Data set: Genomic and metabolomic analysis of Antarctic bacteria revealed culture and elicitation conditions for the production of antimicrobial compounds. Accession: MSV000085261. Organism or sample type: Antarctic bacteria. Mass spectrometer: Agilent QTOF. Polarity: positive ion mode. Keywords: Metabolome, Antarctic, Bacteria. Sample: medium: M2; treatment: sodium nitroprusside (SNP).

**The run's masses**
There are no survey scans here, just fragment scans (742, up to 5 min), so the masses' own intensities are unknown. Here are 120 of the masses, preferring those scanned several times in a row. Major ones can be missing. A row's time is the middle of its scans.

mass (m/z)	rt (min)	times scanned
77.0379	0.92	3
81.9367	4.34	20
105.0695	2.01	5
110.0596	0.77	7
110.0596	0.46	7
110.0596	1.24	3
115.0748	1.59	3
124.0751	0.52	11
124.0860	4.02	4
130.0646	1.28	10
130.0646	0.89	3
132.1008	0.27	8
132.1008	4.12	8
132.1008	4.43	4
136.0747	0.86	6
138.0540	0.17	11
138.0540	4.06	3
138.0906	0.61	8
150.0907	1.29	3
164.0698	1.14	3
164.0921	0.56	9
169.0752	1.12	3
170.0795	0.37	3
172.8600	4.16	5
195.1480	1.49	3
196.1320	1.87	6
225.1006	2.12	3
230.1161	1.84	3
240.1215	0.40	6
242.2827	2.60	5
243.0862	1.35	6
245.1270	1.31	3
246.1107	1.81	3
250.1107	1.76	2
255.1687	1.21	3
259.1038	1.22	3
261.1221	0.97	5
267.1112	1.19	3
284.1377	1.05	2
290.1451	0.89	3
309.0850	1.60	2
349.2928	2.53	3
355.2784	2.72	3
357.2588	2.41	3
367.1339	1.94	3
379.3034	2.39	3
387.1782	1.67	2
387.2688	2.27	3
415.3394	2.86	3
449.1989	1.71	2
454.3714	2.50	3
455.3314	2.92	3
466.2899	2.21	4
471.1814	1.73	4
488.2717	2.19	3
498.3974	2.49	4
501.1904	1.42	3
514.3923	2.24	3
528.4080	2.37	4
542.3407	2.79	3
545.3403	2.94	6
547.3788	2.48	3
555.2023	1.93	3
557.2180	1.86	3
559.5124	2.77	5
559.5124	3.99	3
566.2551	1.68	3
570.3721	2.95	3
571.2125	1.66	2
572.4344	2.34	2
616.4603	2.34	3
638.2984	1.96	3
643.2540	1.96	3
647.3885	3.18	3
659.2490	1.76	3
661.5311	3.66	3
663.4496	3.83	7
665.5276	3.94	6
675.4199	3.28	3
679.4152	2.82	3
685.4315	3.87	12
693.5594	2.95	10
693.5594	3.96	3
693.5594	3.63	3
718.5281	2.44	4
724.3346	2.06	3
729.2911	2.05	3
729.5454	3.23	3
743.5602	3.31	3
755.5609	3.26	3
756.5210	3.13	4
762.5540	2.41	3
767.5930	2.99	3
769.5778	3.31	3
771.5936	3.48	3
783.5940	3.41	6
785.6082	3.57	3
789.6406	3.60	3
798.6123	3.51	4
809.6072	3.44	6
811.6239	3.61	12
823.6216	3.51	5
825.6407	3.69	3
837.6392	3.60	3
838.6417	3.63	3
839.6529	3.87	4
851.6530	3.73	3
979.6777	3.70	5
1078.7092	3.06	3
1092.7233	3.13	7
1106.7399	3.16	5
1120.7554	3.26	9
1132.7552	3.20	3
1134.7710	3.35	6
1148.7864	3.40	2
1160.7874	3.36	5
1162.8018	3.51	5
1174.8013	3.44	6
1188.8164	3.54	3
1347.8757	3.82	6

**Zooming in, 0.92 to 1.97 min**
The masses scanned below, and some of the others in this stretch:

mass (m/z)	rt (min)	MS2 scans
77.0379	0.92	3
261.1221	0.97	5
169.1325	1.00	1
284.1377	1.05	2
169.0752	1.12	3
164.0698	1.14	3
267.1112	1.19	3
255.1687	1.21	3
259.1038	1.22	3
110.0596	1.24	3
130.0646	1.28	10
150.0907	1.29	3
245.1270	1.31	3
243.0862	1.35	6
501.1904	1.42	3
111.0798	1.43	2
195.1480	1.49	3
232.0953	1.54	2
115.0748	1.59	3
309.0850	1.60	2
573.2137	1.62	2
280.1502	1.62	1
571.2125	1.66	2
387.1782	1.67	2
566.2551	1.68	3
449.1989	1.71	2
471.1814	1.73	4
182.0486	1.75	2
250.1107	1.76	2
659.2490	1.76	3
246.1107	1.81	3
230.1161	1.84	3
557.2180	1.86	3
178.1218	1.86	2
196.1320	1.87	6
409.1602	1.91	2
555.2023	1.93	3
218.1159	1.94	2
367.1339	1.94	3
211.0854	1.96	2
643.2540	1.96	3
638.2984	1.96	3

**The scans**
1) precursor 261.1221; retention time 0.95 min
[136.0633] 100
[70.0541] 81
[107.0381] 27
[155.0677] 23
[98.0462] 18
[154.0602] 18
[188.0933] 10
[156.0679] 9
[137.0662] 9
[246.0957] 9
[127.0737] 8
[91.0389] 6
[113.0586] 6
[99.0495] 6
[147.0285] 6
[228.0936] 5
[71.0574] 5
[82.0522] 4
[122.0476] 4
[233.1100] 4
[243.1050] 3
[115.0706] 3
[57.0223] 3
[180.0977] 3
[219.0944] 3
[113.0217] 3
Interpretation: The ion is C14H17N2O3+. This scan alone may not settle the call. Some main peaks are unassigned, so the spectrum may be mixed.

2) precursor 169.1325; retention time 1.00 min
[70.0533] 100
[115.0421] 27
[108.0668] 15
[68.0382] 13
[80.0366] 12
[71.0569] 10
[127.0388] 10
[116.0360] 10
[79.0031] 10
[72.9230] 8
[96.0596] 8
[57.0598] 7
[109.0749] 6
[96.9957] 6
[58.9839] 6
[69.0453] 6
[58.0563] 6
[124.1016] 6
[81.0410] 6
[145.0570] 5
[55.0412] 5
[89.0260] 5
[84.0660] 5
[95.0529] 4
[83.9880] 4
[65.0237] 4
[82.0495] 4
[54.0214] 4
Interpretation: Ion formula probably C9H17N2O+. (p = 0.58).
Peaks:
m/z 69.0453 C3H5N2+
m/z 109.0749 C6H9N2+ loss of C3H8O

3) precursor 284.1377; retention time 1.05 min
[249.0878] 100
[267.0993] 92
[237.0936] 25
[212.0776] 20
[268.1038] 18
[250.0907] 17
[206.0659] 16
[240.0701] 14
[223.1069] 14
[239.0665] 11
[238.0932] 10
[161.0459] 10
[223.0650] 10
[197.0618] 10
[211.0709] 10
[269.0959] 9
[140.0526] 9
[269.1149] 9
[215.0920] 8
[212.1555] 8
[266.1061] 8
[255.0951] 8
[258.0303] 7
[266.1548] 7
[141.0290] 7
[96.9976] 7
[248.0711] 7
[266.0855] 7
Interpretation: Ion formula probably C16H18N3O2+.

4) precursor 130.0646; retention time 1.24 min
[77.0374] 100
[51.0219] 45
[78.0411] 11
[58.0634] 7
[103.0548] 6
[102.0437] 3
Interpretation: The ion is C9H8N+. (p = 1.00).
Peaks:
m/z 51.0219 C4H3+ loss of C5H5N
m/z 77.0374 C6H5+ loss of C3H3N
m/z 103.0548 C8H7+ loss of HCN

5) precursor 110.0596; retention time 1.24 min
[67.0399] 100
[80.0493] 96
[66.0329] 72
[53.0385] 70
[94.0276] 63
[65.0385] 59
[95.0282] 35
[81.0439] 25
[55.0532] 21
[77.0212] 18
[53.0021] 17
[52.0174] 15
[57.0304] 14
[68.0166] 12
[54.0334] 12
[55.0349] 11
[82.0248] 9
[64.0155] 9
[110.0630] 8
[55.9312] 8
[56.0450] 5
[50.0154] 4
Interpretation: Likely formula C6H7NO ([M+H]+, ion C6H8NO+). (p = 0.92).
Peaks:
m/z 52.0174 C3H2N+ loss of C3H6O
m/z 53.0021 C3HO+ loss of C3H7N
m/z 53.0385 C4H5+ loss of C2H3NO
m/z 54.0334 C3H4N+ loss of C3H4O
m/z 55.0532 C4H7+ loss of C2HNO
m/z 65.0385 C5H5+ loss of CH3NO
m/z 66.0329 C4H4N+ loss of C2H4O
m/z 80.0493 C5H6N+ loss of CH2O
m/z 94.0276 C5H4NO+ loss of CH4

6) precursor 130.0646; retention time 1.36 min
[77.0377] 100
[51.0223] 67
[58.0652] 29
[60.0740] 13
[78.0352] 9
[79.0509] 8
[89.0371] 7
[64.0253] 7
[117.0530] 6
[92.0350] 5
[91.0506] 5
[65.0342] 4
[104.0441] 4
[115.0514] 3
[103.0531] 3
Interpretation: The ion is C9H8N+. (p = 1.00).
Peaks:
m/z 51.0223 C4H3+ loss of C5H5N
m/z 77.0377 C6H5+ loss of C3H3N
m/z 78.0352 C5H4N+ loss of C4H4
m/z 89.0371 C7H5+ loss of C2H3N

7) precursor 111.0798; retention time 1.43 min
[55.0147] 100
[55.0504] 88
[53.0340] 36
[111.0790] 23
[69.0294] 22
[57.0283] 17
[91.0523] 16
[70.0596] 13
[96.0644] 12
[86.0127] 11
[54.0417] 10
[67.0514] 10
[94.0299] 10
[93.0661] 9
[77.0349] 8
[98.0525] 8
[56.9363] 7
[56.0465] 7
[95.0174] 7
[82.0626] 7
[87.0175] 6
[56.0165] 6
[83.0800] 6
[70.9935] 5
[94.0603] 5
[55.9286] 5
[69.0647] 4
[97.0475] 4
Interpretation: Ion formula probably C7H11O+. Some main peaks are unassigned, so the spectrum may be mixed.

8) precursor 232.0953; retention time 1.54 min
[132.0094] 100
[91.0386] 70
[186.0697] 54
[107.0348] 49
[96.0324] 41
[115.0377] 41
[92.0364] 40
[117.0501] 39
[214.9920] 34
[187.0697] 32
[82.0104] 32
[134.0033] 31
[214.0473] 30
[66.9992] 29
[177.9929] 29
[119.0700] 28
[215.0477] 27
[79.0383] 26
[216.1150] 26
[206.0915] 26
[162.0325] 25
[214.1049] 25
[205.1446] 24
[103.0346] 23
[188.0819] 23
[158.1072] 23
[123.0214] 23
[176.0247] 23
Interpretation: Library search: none. Formula: undetermined. Low-mass fragments fit 91.0386 C3H7O3+, 79.0383 C2H7O3+.

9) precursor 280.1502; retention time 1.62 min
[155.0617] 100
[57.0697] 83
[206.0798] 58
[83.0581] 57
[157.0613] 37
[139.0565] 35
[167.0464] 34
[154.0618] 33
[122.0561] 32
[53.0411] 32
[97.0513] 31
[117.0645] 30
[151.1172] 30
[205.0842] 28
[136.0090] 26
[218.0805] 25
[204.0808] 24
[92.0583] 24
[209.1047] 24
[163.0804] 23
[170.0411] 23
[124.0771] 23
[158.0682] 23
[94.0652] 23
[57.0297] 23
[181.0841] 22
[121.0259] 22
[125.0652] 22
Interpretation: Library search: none. Formula: undetermined. Low-mass fragments fit 117.0645 C4H9N2O2+, 94.0652 C6H8N+, 57.0697 C4H9+.

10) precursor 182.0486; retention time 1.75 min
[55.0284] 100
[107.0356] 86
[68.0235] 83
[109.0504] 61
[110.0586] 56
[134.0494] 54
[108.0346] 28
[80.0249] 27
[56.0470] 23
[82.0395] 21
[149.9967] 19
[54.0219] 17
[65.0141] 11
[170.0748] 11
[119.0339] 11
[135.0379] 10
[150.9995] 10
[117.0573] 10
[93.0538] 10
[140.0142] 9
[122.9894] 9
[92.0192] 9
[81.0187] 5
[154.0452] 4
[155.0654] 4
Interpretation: The ion is C6H8N5S+. (p = 1.00).
Peaks:
m/z 55.0284 C2H3N2+
m/z 65.0141 C3HN2+
m/z 80.0249 C3H2N3+
m/z 82.0395 C3H4N3+
m/z 107.0356 C4H3N4+ loss of C2H5NS
m/z 109.0504 C4H5N4+ loss of C2H3NS
m/z 119.0339 C5H3N4+ loss of CH5NS

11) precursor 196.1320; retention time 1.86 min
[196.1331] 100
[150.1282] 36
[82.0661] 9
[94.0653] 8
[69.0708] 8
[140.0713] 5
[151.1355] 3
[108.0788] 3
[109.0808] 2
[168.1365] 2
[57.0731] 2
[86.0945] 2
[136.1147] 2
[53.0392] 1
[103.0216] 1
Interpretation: The ion is C11H18NO2+. (p = 0.99).
Peaks:
m/z 69.0708 C5H9+
m/z 82.0661 C5H8N+
m/z 94.0653 C6H8N+
m/z 108.0788 C7H10N+ loss of C4H8O2
m/z 140.0713 C7H10NO2+ loss of C4H8
m/z 150.1282 C10H16N+ loss of CH2O2
m/z 168.1365 C10H18NO+ loss of CO
m/z 196.1331 C11H18NO2+ (precursor)

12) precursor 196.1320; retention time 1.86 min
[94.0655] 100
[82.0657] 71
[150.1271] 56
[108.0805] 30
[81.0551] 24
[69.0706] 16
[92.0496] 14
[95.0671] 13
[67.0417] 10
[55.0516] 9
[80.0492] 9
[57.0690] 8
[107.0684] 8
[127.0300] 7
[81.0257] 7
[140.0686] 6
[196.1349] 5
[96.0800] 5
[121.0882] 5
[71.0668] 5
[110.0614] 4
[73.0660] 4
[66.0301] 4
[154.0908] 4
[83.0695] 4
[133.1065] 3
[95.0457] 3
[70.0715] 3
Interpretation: The ion is C11H18NO2+. (p = 0.99).
Peaks:
m/z 57.0690 C4H9+
m/z 69.0706 C5H9+
m/z 73.0660 C4H9O+
m/z 80.0492 C5H6N+
m/z 82.0657 C5H8N+
m/z 92.0496 C6H6N+
m/z 94.0655 C6H8N+
m/z 96.0800 C6H10N+
m/z 108.0805 C7H10N+ loss of C4H8O2
m/z 140.0686 C7H10NO2+ loss of C4H8
m/z 150.1271 C10H16N+ loss of CH2O2

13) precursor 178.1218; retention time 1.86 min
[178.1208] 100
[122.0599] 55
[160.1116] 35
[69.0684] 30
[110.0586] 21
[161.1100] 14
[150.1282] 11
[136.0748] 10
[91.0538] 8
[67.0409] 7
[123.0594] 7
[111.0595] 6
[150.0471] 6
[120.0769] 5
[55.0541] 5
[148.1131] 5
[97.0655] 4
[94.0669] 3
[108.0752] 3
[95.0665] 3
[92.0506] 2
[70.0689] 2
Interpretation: Likely formula C11H15NO ([M+H]+, ion C11H16NO+). (p = 0.82).
Peaks:
m/z 55.0541 C4H7+
m/z 69.0684 C5H9+
m/z 91.0538 C7H7+ loss of C4H9NO
m/z 97.0655 C6H9O+ loss of C5H7N
m/z 110.0586 C6H8NO+ loss of C5H8
m/z 122.0599 C7H8NO+ loss of C4H8
m/z 136.0748 C8H10NO+ loss of C3H6
m/z 148.1131 C10H14N+ loss of CH2O
m/z 150.1282 C10H16N+ loss of CO
m/z 160.1116 C11H14N+ loss of H2O
m/z 178.1208 C11H16NO+ (precursor)

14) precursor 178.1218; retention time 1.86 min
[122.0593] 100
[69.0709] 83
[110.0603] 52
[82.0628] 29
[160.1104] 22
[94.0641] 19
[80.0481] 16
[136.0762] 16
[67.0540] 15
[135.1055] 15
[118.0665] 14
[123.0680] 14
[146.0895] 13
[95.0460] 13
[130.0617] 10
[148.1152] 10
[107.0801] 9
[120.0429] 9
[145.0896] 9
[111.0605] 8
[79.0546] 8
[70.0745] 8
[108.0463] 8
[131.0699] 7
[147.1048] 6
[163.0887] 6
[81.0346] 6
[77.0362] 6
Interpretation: Likely formula C11H15NO ([M+H]+, ion C11H16NO+). (p = 0.94).
Peaks:
m/z 67.0540 C5H7+
m/z 69.0709 C5H9+
m/z 79.0546 C6H7+ loss of C5H9NO
m/z 80.0481 C5H6N+ loss of C6H10O
m/z 81.0346 C5H5O+ loss of C6H11N
m/z 94.0641 C6H8N+ loss of C5H8O
m/z 110.0603 C6H8NO+ loss of C5H8
m/z 120.0429 C7H6NO+ loss of C4H10
m/z 122.0593 C7H8NO+ loss of C4H8
m/z 136.0762 C8H10NO+ loss of C3H6
m/z 160.1104 C11H14N+ loss of H2O

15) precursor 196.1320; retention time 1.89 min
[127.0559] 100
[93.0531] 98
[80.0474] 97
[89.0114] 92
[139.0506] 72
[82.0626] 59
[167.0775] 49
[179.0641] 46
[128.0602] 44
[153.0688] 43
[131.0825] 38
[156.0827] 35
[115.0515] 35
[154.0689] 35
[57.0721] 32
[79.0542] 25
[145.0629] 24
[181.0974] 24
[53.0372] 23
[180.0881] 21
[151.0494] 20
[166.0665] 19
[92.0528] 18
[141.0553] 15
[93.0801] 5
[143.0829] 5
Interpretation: Ion formula probably C11H18NO2+. Some main peaks are unassigned, so the spectrum may be mixed.

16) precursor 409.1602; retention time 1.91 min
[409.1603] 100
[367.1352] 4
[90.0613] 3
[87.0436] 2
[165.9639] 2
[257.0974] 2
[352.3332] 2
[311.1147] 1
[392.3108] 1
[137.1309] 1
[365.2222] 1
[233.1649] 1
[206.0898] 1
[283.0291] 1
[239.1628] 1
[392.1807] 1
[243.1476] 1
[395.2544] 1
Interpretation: Ion formula probably C22H26NaO6+. This scan alone may not settle the call.

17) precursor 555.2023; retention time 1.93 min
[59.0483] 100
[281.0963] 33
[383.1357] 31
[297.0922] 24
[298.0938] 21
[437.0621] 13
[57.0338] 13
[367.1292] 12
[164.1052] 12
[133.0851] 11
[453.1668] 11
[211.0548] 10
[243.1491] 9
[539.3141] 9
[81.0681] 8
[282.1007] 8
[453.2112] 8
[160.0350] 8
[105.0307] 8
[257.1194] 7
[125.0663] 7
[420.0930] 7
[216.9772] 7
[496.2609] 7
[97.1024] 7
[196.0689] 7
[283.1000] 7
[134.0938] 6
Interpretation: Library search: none. Formula: undetermined. Low-mass fragments fit 97.1024 C7H13+, 59.0483 C3H7O+, 57.0338 C3H5O+.

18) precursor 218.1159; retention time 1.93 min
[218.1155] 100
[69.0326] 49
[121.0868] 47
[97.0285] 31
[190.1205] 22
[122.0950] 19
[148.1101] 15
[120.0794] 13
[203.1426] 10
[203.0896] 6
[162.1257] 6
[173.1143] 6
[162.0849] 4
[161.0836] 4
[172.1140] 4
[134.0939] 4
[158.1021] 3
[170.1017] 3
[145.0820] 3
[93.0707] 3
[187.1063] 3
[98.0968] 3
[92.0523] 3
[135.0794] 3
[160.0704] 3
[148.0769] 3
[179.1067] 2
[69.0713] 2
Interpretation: Likely formula C13H15NO2 ([M+H]+, ion C13H16NO2+). (p = 0.80).
Peaks:
m/z 69.0326 C4H5O+
m/z 93.0707 C7H9+
m/z 97.0285 C5H5O2+
m/z 98.0968 C6H12N+
m/z 120.0794 C8H10N+ loss of C5H6O2
m/z 122.0950 C8H12N+ loss of C5H4O2
m/z 135.0794 C9H11O+ loss of C4H5NO
m/z 148.1101 C10H14N+ loss of C3H2O2
m/z 162.1257 C11H16N+ loss of C2O2
m/z 179.1067 C11H15O2+ loss of C2HN
m/z 190.1205 C12H16NO+ loss of CO
m/z 218.1155 C13H16NO2+ (precursor)

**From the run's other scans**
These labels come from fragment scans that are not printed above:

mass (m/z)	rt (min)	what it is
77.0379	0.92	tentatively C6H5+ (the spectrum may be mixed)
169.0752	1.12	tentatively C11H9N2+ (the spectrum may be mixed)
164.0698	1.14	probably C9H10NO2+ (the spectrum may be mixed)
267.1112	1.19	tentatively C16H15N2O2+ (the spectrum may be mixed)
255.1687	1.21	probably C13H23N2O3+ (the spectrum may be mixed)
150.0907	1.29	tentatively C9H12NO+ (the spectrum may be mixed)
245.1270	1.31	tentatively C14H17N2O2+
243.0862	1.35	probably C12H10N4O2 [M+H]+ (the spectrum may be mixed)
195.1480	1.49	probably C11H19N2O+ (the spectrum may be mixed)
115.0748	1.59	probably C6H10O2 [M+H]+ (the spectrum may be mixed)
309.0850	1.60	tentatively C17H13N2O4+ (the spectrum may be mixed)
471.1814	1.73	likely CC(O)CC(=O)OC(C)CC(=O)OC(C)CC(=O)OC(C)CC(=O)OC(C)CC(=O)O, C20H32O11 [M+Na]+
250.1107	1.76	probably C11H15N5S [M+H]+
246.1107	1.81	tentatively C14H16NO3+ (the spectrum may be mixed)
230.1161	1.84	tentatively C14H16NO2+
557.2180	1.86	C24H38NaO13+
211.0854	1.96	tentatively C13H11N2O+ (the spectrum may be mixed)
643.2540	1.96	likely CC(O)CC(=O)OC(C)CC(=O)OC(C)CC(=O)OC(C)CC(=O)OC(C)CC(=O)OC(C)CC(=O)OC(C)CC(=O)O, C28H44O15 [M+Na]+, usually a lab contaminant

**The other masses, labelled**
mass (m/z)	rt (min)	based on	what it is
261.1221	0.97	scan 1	probably C14H17N2O3+ (the spectrum may be mixed)
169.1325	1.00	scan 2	tentatively C9H17N2O+
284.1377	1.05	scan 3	tentatively C16H18N3O2+
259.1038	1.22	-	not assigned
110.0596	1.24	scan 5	probably C6H7NO [M+H]+
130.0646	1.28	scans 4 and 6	C9H8N+
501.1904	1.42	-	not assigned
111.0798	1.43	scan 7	tentatively C7H11O+ (the spectrum may be mixed)
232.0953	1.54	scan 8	not assigned
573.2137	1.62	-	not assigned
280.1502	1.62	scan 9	not assigned
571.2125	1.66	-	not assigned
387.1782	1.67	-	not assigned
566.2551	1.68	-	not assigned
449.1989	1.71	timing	probably [M+H]+ of the molecule that gives 471.1814 (C20H32O11)
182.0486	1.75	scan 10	C6H8N5S+
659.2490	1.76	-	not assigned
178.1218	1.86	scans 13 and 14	probably C11H15NO [M+H]+
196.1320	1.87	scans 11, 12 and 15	C11H18NO2+
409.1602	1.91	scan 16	tentatively C22H26NaO6+
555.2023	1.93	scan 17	not assigned
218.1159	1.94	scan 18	probably C13H15NO2 [M+H]+
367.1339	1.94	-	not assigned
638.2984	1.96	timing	probably [M+NH4]+ of the molecule that gives 643.2540 (C28H44O15), usually a lab contaminant

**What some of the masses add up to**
- At 1.73 min, 2 masses probably come from one molecule, likely CC(O)CC(=O)OC(C)CC(=O)OC(C)CC(=O)OC(C)CC(=O)OC(C)CC(=O)O (C20H32O11): 471.1814 [M+Na]+ and 449.1989 [M+H]+.
- At 1.96 min, 2 masses probably come from one molecule, likely CC(O)CC(=O)OC(C)CC(=O)OC(C)CC(=O)OC(C)CC(=O)OC(C)CC(=O)OC(C)CC(=O)OC(C)CC(=O)O (C28H44O15), usually a lab contaminant: 643.2540 [M+Na]+ and 638.2984 [M+NH4]+.